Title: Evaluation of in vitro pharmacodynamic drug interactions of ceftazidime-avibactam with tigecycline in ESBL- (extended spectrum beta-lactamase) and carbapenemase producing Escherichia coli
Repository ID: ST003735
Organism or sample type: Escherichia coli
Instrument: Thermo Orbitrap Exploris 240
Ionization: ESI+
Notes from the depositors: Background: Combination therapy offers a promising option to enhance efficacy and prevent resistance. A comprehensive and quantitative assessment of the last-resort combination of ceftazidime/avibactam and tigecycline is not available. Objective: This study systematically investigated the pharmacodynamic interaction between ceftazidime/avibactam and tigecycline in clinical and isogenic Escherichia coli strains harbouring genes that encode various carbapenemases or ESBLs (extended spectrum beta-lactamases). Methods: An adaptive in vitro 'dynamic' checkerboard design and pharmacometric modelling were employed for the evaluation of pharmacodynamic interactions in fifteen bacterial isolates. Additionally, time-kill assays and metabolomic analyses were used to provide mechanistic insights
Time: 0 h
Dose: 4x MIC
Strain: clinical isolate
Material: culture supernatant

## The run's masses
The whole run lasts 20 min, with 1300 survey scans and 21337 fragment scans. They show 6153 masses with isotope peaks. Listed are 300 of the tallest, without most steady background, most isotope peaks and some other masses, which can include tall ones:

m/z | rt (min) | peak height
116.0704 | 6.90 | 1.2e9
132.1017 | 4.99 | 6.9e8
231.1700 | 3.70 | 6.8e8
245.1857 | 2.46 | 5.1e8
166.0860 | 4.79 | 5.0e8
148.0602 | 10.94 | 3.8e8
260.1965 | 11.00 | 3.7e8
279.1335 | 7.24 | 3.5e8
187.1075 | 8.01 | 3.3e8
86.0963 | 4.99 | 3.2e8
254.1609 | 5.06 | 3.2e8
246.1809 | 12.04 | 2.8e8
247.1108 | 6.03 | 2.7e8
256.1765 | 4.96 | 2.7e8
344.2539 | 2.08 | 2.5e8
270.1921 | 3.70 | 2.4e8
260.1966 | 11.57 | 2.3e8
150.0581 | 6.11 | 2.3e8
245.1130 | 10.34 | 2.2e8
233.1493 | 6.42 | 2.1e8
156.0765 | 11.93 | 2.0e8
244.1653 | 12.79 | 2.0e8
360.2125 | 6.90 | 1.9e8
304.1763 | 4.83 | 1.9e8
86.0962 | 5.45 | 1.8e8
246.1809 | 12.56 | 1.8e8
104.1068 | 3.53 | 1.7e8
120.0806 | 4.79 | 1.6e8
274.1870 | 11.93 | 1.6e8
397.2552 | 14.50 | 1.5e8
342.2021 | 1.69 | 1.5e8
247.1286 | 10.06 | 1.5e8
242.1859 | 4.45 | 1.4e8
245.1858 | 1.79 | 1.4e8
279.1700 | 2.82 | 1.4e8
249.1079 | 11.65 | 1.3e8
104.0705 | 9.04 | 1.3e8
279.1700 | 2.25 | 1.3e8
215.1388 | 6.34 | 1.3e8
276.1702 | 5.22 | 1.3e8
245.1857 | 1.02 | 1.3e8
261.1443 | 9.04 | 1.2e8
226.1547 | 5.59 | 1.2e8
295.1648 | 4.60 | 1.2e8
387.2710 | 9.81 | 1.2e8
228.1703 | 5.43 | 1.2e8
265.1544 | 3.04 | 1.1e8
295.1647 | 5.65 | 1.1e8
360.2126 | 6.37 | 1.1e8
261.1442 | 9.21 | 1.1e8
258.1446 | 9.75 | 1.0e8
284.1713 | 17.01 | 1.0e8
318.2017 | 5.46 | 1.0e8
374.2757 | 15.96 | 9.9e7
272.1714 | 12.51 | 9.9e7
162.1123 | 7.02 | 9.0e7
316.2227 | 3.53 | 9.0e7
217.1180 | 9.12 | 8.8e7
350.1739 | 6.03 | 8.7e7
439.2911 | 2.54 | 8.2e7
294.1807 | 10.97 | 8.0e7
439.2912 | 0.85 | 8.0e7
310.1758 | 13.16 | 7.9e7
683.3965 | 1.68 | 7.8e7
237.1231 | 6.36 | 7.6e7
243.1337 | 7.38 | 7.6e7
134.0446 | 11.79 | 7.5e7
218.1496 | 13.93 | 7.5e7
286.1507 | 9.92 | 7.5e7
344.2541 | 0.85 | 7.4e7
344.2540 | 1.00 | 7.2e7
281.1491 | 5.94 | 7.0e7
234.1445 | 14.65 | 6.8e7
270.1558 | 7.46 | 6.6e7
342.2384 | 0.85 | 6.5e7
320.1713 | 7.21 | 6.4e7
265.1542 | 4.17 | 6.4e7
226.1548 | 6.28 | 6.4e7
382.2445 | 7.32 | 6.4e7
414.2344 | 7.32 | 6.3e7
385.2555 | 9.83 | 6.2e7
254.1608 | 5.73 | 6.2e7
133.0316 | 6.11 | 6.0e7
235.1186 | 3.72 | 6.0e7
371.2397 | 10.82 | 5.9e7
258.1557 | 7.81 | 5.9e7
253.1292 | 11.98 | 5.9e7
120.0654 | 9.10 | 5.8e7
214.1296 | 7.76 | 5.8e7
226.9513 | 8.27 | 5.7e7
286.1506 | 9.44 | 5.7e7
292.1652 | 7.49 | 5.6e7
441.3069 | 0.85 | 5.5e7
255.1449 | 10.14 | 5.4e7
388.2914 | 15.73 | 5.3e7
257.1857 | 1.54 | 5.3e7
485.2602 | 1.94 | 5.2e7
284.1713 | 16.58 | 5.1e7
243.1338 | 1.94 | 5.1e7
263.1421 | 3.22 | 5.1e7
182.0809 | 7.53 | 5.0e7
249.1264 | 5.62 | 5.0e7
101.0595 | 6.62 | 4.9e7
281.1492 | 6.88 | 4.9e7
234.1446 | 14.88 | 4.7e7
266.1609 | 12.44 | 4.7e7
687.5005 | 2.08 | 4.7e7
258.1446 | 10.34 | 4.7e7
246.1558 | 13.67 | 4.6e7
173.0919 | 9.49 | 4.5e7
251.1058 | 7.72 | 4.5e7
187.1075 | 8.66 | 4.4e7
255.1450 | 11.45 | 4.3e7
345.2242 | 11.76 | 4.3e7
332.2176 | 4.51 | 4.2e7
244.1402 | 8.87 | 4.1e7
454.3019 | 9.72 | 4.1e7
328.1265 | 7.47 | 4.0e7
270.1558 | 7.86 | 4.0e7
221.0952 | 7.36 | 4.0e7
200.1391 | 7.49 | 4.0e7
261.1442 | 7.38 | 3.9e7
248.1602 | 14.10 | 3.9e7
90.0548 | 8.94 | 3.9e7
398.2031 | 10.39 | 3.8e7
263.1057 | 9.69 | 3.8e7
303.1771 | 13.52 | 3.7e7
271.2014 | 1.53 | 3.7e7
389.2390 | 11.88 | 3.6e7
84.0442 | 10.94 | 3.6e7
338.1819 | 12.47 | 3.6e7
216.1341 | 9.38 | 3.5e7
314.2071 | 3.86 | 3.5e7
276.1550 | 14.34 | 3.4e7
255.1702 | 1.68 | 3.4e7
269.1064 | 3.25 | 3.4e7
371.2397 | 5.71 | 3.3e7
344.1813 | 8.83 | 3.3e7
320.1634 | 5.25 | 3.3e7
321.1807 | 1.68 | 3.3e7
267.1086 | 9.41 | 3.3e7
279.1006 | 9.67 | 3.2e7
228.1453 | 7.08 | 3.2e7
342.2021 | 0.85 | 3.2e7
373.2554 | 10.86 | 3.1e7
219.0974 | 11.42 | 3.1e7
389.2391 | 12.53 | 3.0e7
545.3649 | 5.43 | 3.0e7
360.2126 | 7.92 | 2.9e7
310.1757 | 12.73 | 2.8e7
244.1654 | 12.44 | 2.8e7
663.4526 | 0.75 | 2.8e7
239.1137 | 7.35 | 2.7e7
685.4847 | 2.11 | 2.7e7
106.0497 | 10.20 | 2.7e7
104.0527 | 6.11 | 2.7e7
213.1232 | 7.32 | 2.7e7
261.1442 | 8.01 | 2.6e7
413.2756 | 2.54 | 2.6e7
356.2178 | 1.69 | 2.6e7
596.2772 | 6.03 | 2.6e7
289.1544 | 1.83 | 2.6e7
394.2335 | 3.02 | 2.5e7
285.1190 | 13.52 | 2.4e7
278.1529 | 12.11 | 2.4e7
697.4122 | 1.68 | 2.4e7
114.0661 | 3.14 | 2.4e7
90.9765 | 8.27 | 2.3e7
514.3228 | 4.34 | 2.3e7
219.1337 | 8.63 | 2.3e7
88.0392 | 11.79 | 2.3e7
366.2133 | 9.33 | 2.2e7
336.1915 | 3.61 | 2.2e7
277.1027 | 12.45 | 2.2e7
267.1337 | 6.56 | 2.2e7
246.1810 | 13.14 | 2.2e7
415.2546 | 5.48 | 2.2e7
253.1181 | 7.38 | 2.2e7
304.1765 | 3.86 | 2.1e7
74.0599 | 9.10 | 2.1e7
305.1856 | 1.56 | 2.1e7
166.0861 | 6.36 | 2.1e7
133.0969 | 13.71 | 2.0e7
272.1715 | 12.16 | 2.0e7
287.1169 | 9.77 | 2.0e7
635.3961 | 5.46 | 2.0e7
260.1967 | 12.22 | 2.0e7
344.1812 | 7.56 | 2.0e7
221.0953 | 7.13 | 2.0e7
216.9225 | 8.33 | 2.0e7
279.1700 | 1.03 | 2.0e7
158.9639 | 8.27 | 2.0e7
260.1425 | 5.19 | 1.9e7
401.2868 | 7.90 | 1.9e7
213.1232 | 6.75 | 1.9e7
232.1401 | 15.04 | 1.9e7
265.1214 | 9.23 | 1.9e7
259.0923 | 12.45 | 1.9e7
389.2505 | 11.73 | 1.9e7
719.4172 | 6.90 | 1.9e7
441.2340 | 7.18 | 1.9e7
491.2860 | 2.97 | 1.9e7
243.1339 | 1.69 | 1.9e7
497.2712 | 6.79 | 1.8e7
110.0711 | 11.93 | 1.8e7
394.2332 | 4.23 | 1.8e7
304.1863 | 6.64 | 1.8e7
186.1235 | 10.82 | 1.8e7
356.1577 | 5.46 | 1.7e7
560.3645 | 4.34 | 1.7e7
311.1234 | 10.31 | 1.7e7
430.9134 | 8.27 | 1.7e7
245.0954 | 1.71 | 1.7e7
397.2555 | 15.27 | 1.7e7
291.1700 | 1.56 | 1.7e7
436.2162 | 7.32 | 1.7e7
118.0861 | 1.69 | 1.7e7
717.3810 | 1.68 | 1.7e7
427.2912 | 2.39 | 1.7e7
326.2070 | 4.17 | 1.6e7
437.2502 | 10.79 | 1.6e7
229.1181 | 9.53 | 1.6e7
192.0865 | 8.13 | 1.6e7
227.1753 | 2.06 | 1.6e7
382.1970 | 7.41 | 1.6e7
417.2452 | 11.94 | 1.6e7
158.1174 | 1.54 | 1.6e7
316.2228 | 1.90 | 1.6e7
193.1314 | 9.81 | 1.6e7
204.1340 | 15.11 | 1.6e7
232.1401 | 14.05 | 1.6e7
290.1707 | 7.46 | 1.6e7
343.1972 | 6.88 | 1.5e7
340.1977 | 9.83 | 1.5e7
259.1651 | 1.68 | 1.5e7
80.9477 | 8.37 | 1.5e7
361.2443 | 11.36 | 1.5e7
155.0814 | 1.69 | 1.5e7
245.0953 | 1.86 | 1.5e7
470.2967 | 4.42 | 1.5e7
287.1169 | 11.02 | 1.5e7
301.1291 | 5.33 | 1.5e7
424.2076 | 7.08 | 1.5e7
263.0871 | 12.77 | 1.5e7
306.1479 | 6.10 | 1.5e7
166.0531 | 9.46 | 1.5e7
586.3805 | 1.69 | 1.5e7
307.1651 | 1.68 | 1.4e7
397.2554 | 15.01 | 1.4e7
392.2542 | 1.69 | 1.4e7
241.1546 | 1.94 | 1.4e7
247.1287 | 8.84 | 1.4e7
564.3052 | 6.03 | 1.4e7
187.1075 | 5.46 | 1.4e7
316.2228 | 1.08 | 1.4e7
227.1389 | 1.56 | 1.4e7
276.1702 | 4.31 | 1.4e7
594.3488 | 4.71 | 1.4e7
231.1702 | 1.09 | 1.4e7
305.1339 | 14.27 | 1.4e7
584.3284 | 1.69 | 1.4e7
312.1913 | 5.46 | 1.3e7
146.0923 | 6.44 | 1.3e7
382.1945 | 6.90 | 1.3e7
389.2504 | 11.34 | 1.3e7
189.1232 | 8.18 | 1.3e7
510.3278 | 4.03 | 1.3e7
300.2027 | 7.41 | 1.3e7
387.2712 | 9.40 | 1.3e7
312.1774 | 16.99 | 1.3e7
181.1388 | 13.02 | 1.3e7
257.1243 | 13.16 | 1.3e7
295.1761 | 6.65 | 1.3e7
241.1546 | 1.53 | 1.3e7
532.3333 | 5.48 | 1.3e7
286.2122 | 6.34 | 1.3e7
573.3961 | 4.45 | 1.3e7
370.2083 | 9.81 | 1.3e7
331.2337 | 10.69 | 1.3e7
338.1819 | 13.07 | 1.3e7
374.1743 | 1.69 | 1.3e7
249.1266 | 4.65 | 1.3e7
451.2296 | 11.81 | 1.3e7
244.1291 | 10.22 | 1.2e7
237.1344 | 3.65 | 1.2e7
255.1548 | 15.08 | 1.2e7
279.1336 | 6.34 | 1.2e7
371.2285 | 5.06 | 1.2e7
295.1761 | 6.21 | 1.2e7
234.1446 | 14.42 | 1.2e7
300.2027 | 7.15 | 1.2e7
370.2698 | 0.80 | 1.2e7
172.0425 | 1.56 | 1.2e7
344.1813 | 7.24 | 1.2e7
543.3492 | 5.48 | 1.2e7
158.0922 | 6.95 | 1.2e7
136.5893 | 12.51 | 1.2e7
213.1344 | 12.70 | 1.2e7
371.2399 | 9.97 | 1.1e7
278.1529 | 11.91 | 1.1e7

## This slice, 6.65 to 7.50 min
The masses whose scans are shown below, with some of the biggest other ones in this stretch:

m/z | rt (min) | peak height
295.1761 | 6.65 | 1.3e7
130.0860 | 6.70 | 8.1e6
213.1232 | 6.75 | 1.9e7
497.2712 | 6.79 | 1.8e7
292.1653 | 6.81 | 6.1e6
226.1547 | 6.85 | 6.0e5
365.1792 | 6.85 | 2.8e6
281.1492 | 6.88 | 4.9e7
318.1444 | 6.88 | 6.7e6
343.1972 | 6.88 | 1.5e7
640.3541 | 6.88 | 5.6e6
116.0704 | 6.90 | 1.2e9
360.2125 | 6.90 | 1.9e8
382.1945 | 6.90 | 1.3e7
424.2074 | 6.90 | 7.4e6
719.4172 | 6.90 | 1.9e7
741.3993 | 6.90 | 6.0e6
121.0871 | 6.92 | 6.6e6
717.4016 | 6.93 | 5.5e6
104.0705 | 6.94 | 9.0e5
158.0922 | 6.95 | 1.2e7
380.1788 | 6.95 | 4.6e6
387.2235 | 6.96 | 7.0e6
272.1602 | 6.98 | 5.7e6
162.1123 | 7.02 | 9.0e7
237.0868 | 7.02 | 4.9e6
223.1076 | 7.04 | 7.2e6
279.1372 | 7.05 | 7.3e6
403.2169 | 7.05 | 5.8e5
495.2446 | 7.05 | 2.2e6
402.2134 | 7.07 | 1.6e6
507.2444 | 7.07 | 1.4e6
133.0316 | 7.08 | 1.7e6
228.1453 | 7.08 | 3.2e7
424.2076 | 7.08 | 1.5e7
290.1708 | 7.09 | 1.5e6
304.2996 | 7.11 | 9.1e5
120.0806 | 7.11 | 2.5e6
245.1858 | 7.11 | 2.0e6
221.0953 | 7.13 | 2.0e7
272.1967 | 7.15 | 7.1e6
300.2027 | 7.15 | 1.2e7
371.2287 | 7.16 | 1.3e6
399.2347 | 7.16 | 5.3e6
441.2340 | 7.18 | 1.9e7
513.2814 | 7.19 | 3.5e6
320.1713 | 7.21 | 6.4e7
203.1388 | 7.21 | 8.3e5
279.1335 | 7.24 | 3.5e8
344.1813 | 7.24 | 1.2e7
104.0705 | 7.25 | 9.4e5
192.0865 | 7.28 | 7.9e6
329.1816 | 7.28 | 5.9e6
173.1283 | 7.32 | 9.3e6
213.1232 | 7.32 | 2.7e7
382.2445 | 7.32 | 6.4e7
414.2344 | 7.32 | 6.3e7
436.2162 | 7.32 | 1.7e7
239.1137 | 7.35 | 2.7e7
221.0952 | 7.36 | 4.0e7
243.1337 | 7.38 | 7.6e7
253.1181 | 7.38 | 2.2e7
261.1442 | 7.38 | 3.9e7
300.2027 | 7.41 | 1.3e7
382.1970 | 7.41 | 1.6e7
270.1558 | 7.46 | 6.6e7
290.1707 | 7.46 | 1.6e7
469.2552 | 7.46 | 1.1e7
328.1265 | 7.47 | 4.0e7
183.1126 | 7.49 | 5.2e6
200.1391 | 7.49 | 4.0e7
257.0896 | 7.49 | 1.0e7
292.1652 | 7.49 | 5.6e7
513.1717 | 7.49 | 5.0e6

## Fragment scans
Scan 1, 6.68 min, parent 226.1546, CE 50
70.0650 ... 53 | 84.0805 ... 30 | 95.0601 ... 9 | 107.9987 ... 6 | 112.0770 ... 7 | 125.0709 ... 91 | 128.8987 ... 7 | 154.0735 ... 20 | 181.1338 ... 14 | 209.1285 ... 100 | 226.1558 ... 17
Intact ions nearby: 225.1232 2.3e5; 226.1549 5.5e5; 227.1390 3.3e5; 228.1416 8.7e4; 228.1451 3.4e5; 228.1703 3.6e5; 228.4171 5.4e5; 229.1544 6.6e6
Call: Likely formula C11H19N3O2 ([M+H]+, ion C11H20N3O2+). (p = 0.82). Likely class: Carboxylic acids and derivatives.
Fragment ions: m/z 70.0650 C4H8N+ | m/z 84.0805 C5H10N+ | m/z 95.0601 C5H7N2+ | m/z 125.0709 C6H9N2O+ | m/z 154.0735 C7H10N2O2+• | m/z 181.1338 C10H17N2O+ | m/z 209.1285 C11H17N2O2+ | m/z 226.1558 precursor

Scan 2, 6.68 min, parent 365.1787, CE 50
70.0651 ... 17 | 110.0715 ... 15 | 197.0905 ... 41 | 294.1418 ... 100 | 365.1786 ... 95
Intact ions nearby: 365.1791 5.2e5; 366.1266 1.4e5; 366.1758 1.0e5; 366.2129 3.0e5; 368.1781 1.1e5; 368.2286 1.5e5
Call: Likely formula C15H26N4O5 ([M+Na]+, ion C15H26N4NaO5+). (p = 1.00).
Fragment ions: m/z 70.0651 C4H8N+ | m/z 110.0715 C5H8N3+ | m/z 294.1418 C12H21N3NaO4+ | m/z 365.1786 precursor
Candidates for C15H26N4O5 [M+Na]+, with the chance of each: CC(NC(=O)C1CCCN1C(=O)CNC(=O)C(N)C(C)C)C(=O)O (in silico) (7%) | CC(NC(=O)C1CCCN1C(=O)C(NC(=O)CN)C(C)C)C(=O)O (in silico) (7%) | not listed (86%)

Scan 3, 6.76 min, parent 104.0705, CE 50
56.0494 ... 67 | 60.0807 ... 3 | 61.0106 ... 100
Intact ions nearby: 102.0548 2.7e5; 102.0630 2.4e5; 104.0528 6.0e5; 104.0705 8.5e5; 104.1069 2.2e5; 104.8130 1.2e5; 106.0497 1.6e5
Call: Likely formula C4H9NO2 ([M+H]+, ion C4H10NO2+). Some main peaks are unassigned, so the spectrum may be mixed.

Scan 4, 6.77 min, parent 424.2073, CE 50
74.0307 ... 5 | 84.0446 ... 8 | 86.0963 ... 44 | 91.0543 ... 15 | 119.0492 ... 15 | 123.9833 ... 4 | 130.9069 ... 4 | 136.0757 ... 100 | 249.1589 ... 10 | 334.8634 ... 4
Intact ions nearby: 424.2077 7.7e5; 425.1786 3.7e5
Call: Tentatively Tyr-Ile-Glu, CCC(C)C(NC(=O)C(N)Cc1ccc(O)cc1)C(=O)NC(CCC(=O)O)C(=O)O or a related isomer (C20H29N3O7, [M+H]+). (p = 0.53). Likely class: Polypeptides.
Fragment ions: m/z 84.0446 C4H6NO+ | m/z 86.0963 C5H12N+ | m/z 91.0543 C7H7+ | m/z 119.0492 C8H7O+ | m/z 136.0757 C8H10NO+ | m/z 249.1589 C14H21N2O2+

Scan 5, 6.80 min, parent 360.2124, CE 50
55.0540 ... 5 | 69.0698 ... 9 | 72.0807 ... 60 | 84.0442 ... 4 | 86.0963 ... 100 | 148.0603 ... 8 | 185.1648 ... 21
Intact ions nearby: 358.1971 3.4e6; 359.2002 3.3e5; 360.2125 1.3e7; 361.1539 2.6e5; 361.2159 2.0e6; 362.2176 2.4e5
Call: Tentatively Ile-Val-Glu, CCC(C)C(N)C(=O)NC(C(=O)NC(CCC(=O)O)C(=O)O)C(C)C or a related isomer (C16H29N3O6, [M+H]+). (p = 0.52). Likely class: Polypeptides.
Fragment ions: m/z 55.0540 C4H7+ | m/z 69.0698 C5H9+ | m/z 72.0807 C4H10N+ | m/z 84.0442 C4H6NO+ | m/z 86.0963 C5H12N+ | m/z 148.0603 C5H10NO4+ | m/z 185.1648 C10H21N2O+
Candidates for C16H29N3O6 [M+H]+, with the chance of each: Ile-Val-Glu, CCC(C)C(N)C(=O)NC(C(=O)NC(CCC(=O)O)C(=O)O)C(C)C (42%) | Leu-Val-Glu, CC(C)CC(N)C(=O)NC(C(=O)NC(CCC(=O)O)C(=O)O)C(C)C (6%) | Val-Ile-Glu, CCC(C)C(NC(=O)C(N)C(C)C)C(=O)NC(CCC(=O)O)C(=O)O (4%) | not listed (48%)

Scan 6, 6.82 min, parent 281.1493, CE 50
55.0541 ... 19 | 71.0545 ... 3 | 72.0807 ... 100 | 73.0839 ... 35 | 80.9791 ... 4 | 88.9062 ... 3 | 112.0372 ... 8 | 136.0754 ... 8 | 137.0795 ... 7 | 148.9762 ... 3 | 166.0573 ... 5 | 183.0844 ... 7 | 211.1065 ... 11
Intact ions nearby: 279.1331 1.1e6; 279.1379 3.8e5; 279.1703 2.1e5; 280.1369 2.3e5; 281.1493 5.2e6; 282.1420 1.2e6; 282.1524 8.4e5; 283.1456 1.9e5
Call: [M+H]+ of C14H20N2O4; probably Val-Tyr, CC(C)C(N)C(=O)NC(Cc1ccc(O)cc1)C(=O)O or a near isomer. (p = 0.72). Likely class: Carboxylic acids and derivatives.
Fragment ions: m/z 55.0541 C4H7+ | m/z 72.0807 C4H10N+ | m/z 136.0754 C8H10NO+

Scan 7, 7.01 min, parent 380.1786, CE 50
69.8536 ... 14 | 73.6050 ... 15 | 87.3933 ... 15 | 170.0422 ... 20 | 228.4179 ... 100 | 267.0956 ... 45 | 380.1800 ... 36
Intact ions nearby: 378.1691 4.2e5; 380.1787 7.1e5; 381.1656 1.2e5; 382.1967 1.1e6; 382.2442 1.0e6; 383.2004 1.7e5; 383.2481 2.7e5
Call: Ion formula C16H27N3NaO6+; adduct and structure open. A better scan would help confirm this. Some main peaks are unassigned, so the spectrum may be mixed.

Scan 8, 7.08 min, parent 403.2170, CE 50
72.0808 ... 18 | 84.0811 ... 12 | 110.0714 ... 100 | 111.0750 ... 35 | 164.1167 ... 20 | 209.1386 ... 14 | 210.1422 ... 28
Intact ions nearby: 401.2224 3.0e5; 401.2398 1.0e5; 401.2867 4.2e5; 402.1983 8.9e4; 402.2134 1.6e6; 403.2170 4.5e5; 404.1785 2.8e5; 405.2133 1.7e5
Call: Tentatively CC(C)C(NC(=O)C(N)Cc1cnc[nH]1)C(=O)NC(Cc1ccccc1)C(=O)O or a related isomer (C20H27N5O4, [M+H]+). (p = 0.69) Likely class: Polypeptides. What was isolated is the M+1 isotope of that ion.

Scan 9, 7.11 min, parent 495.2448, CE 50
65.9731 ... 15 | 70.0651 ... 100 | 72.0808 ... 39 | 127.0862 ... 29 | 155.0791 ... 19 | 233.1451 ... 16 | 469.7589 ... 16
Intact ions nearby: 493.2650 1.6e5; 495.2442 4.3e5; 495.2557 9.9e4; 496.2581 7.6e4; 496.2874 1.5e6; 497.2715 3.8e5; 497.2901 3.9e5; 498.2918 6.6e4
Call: Likely formula C23H34N4O8 ([M+H]+, ion C23H35N4O8+). (p = 0.93). Likely class: Carboxylic acids and derivatives. A better scan would help confirm this.
Fragment ions: m/z 70.0651 C4H8N+ | m/z 72.0808 C4H10N+ | m/z 127.0862 C6H11N2O+
Candidates for C23H34N4O8 [M+H]+, with the chance of each: CC(C)C(NC(=O)C(CCC(=O)O)NC(=O)C(N)C(C)O)C(=O)NC(Cc1ccccc1)C(=O)O (in silico) (19%) | not listed (81%)

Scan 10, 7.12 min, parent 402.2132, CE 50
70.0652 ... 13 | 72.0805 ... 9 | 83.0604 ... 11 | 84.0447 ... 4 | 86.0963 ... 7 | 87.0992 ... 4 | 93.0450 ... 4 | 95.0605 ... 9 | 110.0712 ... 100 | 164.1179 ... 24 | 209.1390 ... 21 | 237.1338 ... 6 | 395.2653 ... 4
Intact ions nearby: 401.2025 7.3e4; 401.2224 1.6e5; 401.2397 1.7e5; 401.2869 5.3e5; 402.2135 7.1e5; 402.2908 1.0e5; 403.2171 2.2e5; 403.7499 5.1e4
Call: [M+H]+ of C20H27N5O4; probably CC(C)C(NC(=O)C(N)Cc1cnc[nH]1)C(=O)NC(Cc1ccccc1)C(=O)O or a near isomer. (p = 0.76). Likely class: Polypeptides.
Fragment ions: m/z 70.0652 C4H8N+ | m/z 72.0805 C4H10N+ | m/z 83.0604 C4H7N2+ | m/z 86.0963 C5H12N+ | m/z 95.0605 C5H7N2+ | m/z 110.0712 C5H8N3+ | m/z 164.1179 C9H14N3+ | m/z 209.1390 C10H17N4O+ | m/z 237.1338 C11H17N4O2+

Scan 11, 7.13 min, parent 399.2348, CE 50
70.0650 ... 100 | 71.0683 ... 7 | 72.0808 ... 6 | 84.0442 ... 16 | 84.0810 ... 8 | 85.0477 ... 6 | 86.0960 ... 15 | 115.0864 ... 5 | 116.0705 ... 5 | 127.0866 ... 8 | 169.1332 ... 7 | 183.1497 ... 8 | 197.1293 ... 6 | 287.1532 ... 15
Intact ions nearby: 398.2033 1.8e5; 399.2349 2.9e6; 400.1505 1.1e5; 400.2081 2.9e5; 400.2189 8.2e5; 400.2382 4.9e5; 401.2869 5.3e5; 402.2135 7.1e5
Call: Likely formula C17H30N6O5 ([M+H]+, ion C17H31N6O5+). (p = 0.82).
Fragment ions: m/z 70.0650 C4H8N+ | m/z 72.0808 C4H10N+ | m/z 84.0442 C4H6NO+ | m/z 84.0810 C5H10N+ | m/z 86.0960 C5H12N+ | m/z 115.0864 C5H11N2O+ | m/z 116.0705 C5H10NO2+ | m/z 127.0866 C6H11N2O+ | m/z 169.1332 C9H17N2O+ | m/z 183.1497 C10H19N2O+ | m/z 197.1293 C10H17N2O2+

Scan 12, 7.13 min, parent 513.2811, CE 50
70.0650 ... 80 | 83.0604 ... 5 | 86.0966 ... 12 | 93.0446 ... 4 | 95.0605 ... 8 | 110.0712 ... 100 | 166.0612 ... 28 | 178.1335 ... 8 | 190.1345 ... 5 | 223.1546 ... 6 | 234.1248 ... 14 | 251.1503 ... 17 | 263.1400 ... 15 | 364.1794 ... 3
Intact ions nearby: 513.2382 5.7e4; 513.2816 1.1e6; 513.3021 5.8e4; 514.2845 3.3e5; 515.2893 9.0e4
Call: Tentatively Angiotensin I/II (5-8), CCC(C)C(N)C(=O)NC(Cc1cnc[nH]1)C(=O)N1CCCC1C(=O)NC(Cc1ccccc1)C(=O)O or a related isomer (C26H36N6O5, [M+H]+). (p = 0.55). Likely class: Polypeptides.
Fragment ions: m/z 70.0650 C4H8N+ | m/z 83.0604 C4H7N2+ | m/z 86.0966 C5H12N+ | m/z 95.0605 C5H7N2+ | m/z 110.0712 C5H8N3+ | m/z 166.0612 C7H8N3O2+ | m/z 178.1335 C10H16N3+ | m/z 190.1345 C11H16N3+ | m/z 234.1248 C14H18O3+• | m/z 251.1503 C12H19N4O2+

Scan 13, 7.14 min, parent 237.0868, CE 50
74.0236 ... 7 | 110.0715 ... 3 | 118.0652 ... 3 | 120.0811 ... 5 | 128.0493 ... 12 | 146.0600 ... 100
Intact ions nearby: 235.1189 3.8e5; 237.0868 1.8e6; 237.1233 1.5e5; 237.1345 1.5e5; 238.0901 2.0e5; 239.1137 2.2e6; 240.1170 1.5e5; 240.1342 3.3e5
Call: Tentatively 3-(3-hydroxy-2-oxo-2,3-dihydro-1H-indol-3-yl)-alanine, NC(CC1(O)C(=O)Nc2ccccc21)C(=O)O or a related isomer (C11H12N2O4, [M+H]+). (p = 0.51).
Fragment ions: m/z 74.0236 C2H4NO2+ | m/z 120.0811 C8H10N+ | m/z 128.0493 C9H6N+ | m/z 146.0600 C9H8NO+
Candidates for C11H12N2O4 [M+H]+, with the chance of each: 3-(3-hydroxy-2-oxo-2,3-dihydro-1H-indol-3-yl)-alanine, NC(CC1(O)C(=O)Nc2ccccc21)C(=O)O (40%) | not listed (60%)

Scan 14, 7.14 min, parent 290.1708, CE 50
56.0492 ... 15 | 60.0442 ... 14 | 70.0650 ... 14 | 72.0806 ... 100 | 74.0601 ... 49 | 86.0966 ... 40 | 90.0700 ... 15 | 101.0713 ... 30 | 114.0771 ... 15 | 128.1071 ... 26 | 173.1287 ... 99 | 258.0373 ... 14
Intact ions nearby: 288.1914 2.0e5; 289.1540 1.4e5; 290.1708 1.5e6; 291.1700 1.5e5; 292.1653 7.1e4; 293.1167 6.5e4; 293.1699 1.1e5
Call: Tentatively Thr-Val-Ala, CC(NC(=O)C(NC(=O)C(N)C(C)O)C(C)C)C(=O)O or a related isomer (C12H23N3O5, [M+H]+). (p = 0.59).
Fragment ions: m/z 56.0492 C3H6N+ | m/z 60.0442 C2H6NO+ | m/z 70.0650 C4H8N+ | m/z 72.0806 C4H10N+ | m/z 74.0601 C3H8NO+ | m/z 86.0966 C5H12N+ | m/z 101.0713 C4H9N2O+ | m/z 128.1071 C7H14NO+ | m/z 173.1287 C8H17N2O2+

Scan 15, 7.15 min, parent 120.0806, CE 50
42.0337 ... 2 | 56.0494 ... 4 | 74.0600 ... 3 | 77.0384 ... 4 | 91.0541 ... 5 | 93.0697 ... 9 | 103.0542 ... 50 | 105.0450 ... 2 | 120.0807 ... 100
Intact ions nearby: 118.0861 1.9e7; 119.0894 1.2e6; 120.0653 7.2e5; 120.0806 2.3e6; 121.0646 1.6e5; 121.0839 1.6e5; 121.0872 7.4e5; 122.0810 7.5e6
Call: Ion formula C8H10N+; adduct and structure open. May be an in-source fragment. (p = 1.00).
Fragment ions: m/z 56.0494 C3H6N+ | m/z 77.0384 C6H5+ | m/z 91.0541 C7H7+ | m/z 93.0697 C7H9+ | m/z 103.0542 C8H7+ | m/z 120.0807 precursor

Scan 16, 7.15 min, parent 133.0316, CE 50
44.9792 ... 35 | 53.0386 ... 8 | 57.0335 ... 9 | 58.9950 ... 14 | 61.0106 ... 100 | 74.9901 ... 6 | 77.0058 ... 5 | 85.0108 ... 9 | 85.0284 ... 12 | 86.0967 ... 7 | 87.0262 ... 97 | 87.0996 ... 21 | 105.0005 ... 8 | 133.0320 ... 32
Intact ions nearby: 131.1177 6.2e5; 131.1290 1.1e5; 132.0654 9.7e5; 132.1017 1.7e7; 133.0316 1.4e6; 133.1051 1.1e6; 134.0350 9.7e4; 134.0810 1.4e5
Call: Ion formula C5H9O2S+; adduct and structure open. May be an in-source fragment. (p = 1.00).
Fragment ions: m/z 44.9792 CHS+ | m/z 53.0386 C4H5+ | m/z 57.0335 C3H5O+ | m/z 58.9950 C2H3S+ | m/z 61.0106 C2H5S+ | m/z 74.9901 C2H3OS+ | m/z 77.0058 C2H5OS+ | m/z 85.0108 C4H5S+ | m/z 85.0284 C4H5O2+ | m/z 87.0262 C4H7S+ | m/z 105.0005 C3H5O2S+ | m/z 133.0320 precursor

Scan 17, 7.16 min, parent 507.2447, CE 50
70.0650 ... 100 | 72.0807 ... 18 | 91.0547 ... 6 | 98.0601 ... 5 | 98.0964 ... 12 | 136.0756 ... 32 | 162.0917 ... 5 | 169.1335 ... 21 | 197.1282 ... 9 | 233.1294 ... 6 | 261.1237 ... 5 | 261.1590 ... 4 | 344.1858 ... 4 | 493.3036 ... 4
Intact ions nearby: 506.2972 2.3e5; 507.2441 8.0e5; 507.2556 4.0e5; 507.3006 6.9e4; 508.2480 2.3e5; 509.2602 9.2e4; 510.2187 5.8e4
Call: Likely formula C24H34N4O8 ([M+H]+, ion C24H35N4O8+). (p = 0.99). Likely class: Polypeptides.
Fragment ions: m/z 70.0650 C4H8N+ | m/z 72.0807 C4H10N+ | m/z 91.0547 C7H7+ | m/z 98.0601 C5H8NO+ | m/z 98.0964 C6H12N+ | m/z 136.0756 C8H10NO+ | m/z 162.0917 C10H12NO+ | m/z 169.1335 C9H17N2O+ | m/z 197.1282 C10H17N2O2+ | m/z 261.1237 C14H17N2O3+ | m/z 261.1590 C15H21N2O2+
Candidates for C24H34N4O8 [M+H]+, with the chance of each: CC(C)C(NC(=O)C1CCCN1C(=O)C(N)Cc1ccc(O)cc1)C(=O)NC(CCC(=O)O)C(=O)O (in silico) (21%) | not listed (79%)

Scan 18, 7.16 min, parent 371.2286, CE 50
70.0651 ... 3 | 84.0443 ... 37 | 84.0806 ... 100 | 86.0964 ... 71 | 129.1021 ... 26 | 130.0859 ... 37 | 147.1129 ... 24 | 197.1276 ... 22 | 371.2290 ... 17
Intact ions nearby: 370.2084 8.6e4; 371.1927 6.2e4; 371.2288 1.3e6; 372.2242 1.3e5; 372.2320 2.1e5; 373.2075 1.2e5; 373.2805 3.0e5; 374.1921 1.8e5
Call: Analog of PyroGlu-Pro-Lys (NCCCCC(NC(=O)C1CCCN1C(=O)C1CCC(=O)N1)C(=O)O); mass difference +16.0313, +CH4. 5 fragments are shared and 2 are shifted. Formula C17H30N4O5, [M+H]+. The formula is firmer than the structure.
Fragment ions: m/z 70.0651 C4H8N+ | m/z 84.0443 C4H6NO+ | m/z 84.0806 C5H10N+ | m/z 86.0964 C5H12N+ | m/z 129.1021 C6H13N2O+ | m/z 130.0859 C6H12NO2+ | m/z 147.1129 C6H15N2O2+ | m/z 197.1276 C10H17N2O2+ | m/z 371.2290 precursor

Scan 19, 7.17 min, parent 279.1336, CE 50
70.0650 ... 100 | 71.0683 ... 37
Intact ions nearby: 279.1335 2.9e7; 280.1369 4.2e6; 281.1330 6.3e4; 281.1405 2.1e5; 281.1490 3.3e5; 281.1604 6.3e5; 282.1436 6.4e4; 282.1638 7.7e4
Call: Likely formula C14H18N2O4 ([M+H]+, ion C14H19N2O4+). (p = 0.97). Likely class: Carboxylic acids and derivatives.
Fragment ions: m/z 70.0650 C4H8N+
Candidates for C14H18N2O4 [M+H]+, with the chance of each: prolyltyrosine, O=C(O)C(Cc1ccc(O)cc1)NC(=O)C1CCCN1 (45%) | not listed (55%)

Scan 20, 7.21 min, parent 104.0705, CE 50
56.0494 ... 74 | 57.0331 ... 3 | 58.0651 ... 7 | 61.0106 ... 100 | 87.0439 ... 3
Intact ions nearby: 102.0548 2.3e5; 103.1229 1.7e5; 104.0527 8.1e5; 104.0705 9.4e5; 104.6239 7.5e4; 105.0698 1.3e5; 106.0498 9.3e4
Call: Likely formula C4H9NO2 ([M+H]+, ion C4H10NO2+). Some main peaks are unassigned, so the spectrum may be mixed.

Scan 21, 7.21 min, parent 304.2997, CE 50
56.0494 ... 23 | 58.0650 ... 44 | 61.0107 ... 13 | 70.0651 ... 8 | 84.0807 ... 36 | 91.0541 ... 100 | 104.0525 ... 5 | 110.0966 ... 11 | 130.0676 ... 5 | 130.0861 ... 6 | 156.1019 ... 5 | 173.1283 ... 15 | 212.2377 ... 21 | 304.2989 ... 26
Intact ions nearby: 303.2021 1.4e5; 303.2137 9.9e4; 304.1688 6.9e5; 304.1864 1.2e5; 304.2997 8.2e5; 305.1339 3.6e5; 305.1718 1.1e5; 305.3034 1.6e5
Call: [M]+ of C21H38N; probably Benzododecinium, CCCCCCCCCCCC[N+](C)(C)Cc1ccccc1 or a near isomer. (p = 0.90) Likely class: Benzene and substituted derivatives. The spectrum may be mixed.
Fragment ions: m/z 56.0494 C3H6N+ | m/z 58.0650 C3H8N+ | m/z 70.0651 C4H8N+ | m/z 84.0807 C5H10N+ | m/z 91.0541 C7H7+ | m/z 110.0966 C7H12N+ | m/z 212.2377 C14H30N+ | m/z 304.2989 precursor

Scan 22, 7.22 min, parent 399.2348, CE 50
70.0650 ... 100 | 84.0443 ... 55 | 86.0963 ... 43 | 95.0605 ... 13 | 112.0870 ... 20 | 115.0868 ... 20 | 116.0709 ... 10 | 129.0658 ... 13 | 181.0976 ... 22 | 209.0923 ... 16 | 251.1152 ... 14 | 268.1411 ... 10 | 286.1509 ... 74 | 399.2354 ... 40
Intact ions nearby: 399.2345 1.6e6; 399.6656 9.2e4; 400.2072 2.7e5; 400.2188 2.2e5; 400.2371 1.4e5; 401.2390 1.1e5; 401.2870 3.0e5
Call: Tentatively Pyroglutamylisoleucylarginine, CCC(C)C(NC(=O)C1CCC(=O)N1)C(=O)NC(CCCN=C(N)N)C(=O)O or a related isomer (C17H30N6O5, [M+H]+). (p = 0.62).
Fragment ions: m/z 70.0650 C4H8N+ | m/z 84.0443 C4H6NO+ | m/z 86.0963 C5H12N+ | m/z 95.0605 C5H7N2+ | m/z 112.0870 C5H10N3+ | m/z 115.0868 C5H11N2O+ | m/z 116.0709 C5H10NO2+ | m/z 129.0658 C5H9N2O2+ | m/z 181.0976 C9H13N2O2+ | m/z 209.0923 C10H13N2O3+ | m/z 251.1152 C13H17NO4+• | m/z 268.1411 C11H18N5O3+ | m/z 286.1509 C11H20N5O4+ | m/z 399.2354 precursor

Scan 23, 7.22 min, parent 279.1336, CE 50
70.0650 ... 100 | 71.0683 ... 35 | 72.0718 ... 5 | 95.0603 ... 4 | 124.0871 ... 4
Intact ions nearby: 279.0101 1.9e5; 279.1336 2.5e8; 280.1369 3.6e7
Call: [M+H]+ of C14H18N2O4; probably prolyltyrosine, O=C(O)C(Cc1ccc(O)cc1)NC(=O)C1CCCN1 or a near isomer. (p = 0.78). Likely class: Carboxylic acids and derivatives.
Fragment ions: m/z 70.0650 C4H8N+ | m/z 95.0603 C5H7N2+

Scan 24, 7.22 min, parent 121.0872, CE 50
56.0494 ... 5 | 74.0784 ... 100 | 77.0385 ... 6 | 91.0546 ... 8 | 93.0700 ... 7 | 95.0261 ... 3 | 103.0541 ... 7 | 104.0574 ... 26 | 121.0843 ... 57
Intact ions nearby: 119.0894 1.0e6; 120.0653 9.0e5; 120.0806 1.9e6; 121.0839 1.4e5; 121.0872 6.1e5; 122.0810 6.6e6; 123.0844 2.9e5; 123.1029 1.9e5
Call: Small ions: 93.0700 C7H9+, 91.0546 C7H7+, 77.0385 C6H5+.

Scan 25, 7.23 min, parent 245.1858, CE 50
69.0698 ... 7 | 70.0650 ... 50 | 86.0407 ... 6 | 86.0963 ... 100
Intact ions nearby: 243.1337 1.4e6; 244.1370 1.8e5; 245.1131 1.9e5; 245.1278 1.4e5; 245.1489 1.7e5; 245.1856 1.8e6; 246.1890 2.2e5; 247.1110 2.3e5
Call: Tentatively H-Leu-Ile-OH, CCC(C)C(NC(=O)C(N)CC(C)C)C(=O)O or a related isomer (C12H24N2O3, [M+H]+). (p = 0.57). Likely class: Carboxylic acids and derivatives.
Fragment ions: m/z 69.0698 C5H9+ | m/z 70.0650 C4H8N+ | m/z 86.0963 C5H12N+

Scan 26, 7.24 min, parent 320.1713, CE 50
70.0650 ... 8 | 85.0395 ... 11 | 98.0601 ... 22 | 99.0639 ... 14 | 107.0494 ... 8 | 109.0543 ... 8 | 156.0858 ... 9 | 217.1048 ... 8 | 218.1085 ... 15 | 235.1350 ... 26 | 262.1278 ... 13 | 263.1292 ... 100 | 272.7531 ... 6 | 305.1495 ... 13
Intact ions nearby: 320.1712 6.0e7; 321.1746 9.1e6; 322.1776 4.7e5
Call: Ion formula C15H22N5O3+; adduct and structure open. A better scan would help confirm this. Some main peaks are unassigned, so the spectrum may be mixed.

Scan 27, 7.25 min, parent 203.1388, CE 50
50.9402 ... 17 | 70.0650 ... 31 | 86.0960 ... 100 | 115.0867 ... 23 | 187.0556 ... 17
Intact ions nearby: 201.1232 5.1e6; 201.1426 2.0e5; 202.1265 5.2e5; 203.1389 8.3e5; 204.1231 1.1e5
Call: Likely formula C9H18N2O3 ([M+H]+, ion C9H19N2O3+). (p = 0.75). Likely class: Carboxylic acids and derivatives.
Fragment ions: m/z 70.0650 C4H8N+ | m/z 86.0960 C5H12N+ | m/z 115.0867 C5H11N2O+
Candidates for C9H18N2O3 [M+H]+, with the chance of each: Leu-ala, CC(C)CC(N)C(=O)NC(C)C(=O)O (12%) | Ala-Ile, CCC(C)C(NC(=O)C(C)N)C(=O)O (4%) | H-ile-ala-oh, CCC(C)C(N)C(=O)NC(C)C(=O)O (3%) | not listed (81%)

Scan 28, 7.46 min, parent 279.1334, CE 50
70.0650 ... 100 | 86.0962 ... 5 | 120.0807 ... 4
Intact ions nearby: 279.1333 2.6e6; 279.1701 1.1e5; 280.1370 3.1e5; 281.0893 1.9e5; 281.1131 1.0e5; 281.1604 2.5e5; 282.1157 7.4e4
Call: Tentative composition C14H19N2O4+. (p = 0.82). Likely class: Carboxylic acids and derivatives.
Fragment ions: m/z 70.0650 C4H8N+ | m/z 86.0962 C5H12N+ | m/z 120.0807 C8H10N+
Candidates for C14H18N2O4 [M+H]+, with the chance of each: prolyltyrosine, O=C(O)C(Cc1ccc(O)cc1)NC(=O)C1CCCN1 (44%) | not listed (56%)

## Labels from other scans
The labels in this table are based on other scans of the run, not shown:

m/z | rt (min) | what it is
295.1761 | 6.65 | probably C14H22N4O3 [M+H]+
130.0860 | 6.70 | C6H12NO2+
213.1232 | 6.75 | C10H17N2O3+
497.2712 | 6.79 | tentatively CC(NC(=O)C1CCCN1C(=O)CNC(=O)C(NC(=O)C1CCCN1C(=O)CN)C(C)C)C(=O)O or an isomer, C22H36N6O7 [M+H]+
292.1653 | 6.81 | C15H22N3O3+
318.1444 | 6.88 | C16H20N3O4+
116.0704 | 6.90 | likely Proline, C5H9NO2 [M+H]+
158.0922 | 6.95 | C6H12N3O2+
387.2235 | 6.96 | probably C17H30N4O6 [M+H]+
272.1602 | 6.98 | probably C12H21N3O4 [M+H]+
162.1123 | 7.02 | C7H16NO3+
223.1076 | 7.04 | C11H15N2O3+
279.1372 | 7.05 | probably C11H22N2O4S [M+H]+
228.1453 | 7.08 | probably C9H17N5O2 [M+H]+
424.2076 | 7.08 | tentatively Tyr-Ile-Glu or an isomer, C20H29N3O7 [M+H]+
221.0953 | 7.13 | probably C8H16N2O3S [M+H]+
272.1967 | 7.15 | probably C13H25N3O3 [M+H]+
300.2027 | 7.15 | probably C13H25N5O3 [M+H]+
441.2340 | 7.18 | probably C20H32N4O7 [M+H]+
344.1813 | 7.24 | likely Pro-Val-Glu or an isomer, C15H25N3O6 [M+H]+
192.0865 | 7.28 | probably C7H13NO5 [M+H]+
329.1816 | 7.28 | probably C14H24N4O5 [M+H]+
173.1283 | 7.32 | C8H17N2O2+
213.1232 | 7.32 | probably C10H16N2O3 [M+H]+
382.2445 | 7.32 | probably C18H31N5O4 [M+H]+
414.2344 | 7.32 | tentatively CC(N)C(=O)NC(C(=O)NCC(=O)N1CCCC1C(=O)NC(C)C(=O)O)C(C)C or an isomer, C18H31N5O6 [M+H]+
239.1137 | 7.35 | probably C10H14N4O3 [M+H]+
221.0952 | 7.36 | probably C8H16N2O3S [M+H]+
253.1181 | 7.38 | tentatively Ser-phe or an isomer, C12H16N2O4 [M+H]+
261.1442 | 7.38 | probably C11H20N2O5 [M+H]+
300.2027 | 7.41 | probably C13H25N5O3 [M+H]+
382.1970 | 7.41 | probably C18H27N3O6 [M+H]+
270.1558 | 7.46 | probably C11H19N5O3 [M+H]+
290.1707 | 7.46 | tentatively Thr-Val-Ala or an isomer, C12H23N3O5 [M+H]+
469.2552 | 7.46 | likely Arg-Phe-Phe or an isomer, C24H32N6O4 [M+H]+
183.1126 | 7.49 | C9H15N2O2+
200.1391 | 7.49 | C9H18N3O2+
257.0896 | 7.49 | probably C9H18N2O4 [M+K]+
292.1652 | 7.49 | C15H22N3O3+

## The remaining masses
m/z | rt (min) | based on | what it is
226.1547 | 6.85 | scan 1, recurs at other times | probably C11H19N3O2 [M+H]+ (perhaps background, or a peak's tail)
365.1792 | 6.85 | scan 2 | probably C15H26N4O5 [M+Na]+
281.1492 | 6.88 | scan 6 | likely Val-Tyr or an isomer, C14H20N2O4 [M+H]+
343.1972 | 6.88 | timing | probably [M+H]+ of the molecule that gives 365.1792 (C15H26N4O5)
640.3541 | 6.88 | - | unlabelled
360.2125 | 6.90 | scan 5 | tentatively Ile-Val-Glu or an isomer, C16H29N3O6 [M+H]+
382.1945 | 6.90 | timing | probably [M+Na]+ of the molecule that gives 360.2125 (tentatively Ile-Val-Glu or an isomer)
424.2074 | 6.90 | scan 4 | tentatively Tyr-Ile-Glu or an isomer, C20H29N3O7 [M+H]+
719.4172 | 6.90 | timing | probably [2M+H]+ of the molecule that gives 360.2125 (tentatively Ile-Val-Glu or an isomer)
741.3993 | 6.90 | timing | probably [2M+Na]+ of the molecule that gives 360.2125 (tentatively Ile-Val-Glu or an isomer)
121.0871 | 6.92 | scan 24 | unlabelled
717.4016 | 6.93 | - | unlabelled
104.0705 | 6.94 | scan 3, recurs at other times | probably C4H9NO2 [M+H]+ (the spectrum may be mixed) (perhaps background, or a peak's tail)
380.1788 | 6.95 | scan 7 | probably C16H27N3NaO6+ (the spectrum may be mixed)
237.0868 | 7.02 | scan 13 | tentatively 3-(3-hydroxy-2-oxo-2,3-dihydro-1H-indol-3-yl)-alanine or an isomer, C11H12N2O4 [M+H]+
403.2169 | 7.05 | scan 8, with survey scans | probably an isotope peak of 400.2188
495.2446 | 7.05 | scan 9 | probably C23H34N4O8 [M+H]+
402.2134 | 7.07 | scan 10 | likely CC(C)C(NC(=O)C(N)Cc1cnc[nH]1)C(=O)NC(Cc1ccccc1)C(=O)O or an isomer, C20H27N5O4 [M+H]+
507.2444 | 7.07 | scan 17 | probably C24H34N4O8 [M+H]+
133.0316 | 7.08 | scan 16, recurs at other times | C5H9O2S+ (perhaps background, or a peak's tail)
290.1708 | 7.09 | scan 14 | tentatively Thr-Val-Ala or an isomer, C12H23N3O5 [M+H]+
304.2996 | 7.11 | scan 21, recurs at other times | likely Benzododecinium or an isomer, C21H38N [M]+ (the spectrum may be mixed), usually a lab contaminant (perhaps background, or a peak's tail)
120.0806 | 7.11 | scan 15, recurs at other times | C8H10N+ (perhaps background, or a peak's tail)
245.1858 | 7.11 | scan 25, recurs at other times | tentatively H-Leu-Ile-OH or an isomer, C12H24N2O3 [M+H]+ (perhaps background, or a peak's tail)
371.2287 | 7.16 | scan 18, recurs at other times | probably C17H30N4O5 [M+H]+ (perhaps background, or a peak's tail)
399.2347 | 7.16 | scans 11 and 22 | tentatively Pyroglutamylisoleucylarginine or an isomer, C17H30N6O5 [M+H]+
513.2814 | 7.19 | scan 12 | tentatively Angiotensin I/II (5-8) or an isomer, C26H36N6O5 [M+H]+
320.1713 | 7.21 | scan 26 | probably C15H22N5O3+ (the spectrum may be mixed)
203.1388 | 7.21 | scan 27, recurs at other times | probably C9H18N2O3 [M+H]+ (perhaps background, or a peak's tail)
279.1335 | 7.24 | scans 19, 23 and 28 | likely prolyltyrosine or an isomer, C14H18N2O4 [M+H]+
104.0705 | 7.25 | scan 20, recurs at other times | probably C4H9NO2 [M+H]+ (the spectrum may be mixed) (perhaps background, or a peak's tail)
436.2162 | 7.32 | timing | probably [M+Na]+ of the molecule that gives 414.2344 (C18H31N5O6)
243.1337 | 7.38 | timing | probably [M+H-H2O]+ of the molecule that gives 261.1442 (C11H20N2O5)
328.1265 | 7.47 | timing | probably [M+K]+ of the molecule that gives 290.1707 (tentatively Thr-Val-Ala or an isomer)
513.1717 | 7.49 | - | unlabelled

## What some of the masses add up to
- At 6.85 min, 2 masses probably come from one molecule, C15H26N4O5: 365.1792 [M+Na]+ and 343.1972 [M+H]+.
- At 6.90 min, 4 masses probably come from one molecule, tentatively Ile-Val-Glu or an isomer (C16H29N3O6): 360.2125 [M+H]+, 382.1945 [M+Na]+, 719.4172 [2M+H]+ and 741.3993 [2M+Na]+.
- At 7.32 min, 2 masses probably come from one molecule, tentatively CC(N)C(=O)NC(C(=O)NCC(=O)N1CCCC1C(=O)NC(C)C(=O)O)C(C)C or an isomer (C18H31N5O6): 414.2344 [M+H]+ and 436.2162 [M+Na]+.
- At 7.38 min, 2 masses probably come from one molecule, C11H20N2O5: 261.1442 [M+H]+ and 243.1337 [M+H-H2O]+.
- At 7.46 min, 2 masses probably come from one molecule, tentatively Thr-Val-Ala or an isomer (C12H23N3O5): 290.1707 [M+H]+ and 328.1265 [M+K]+.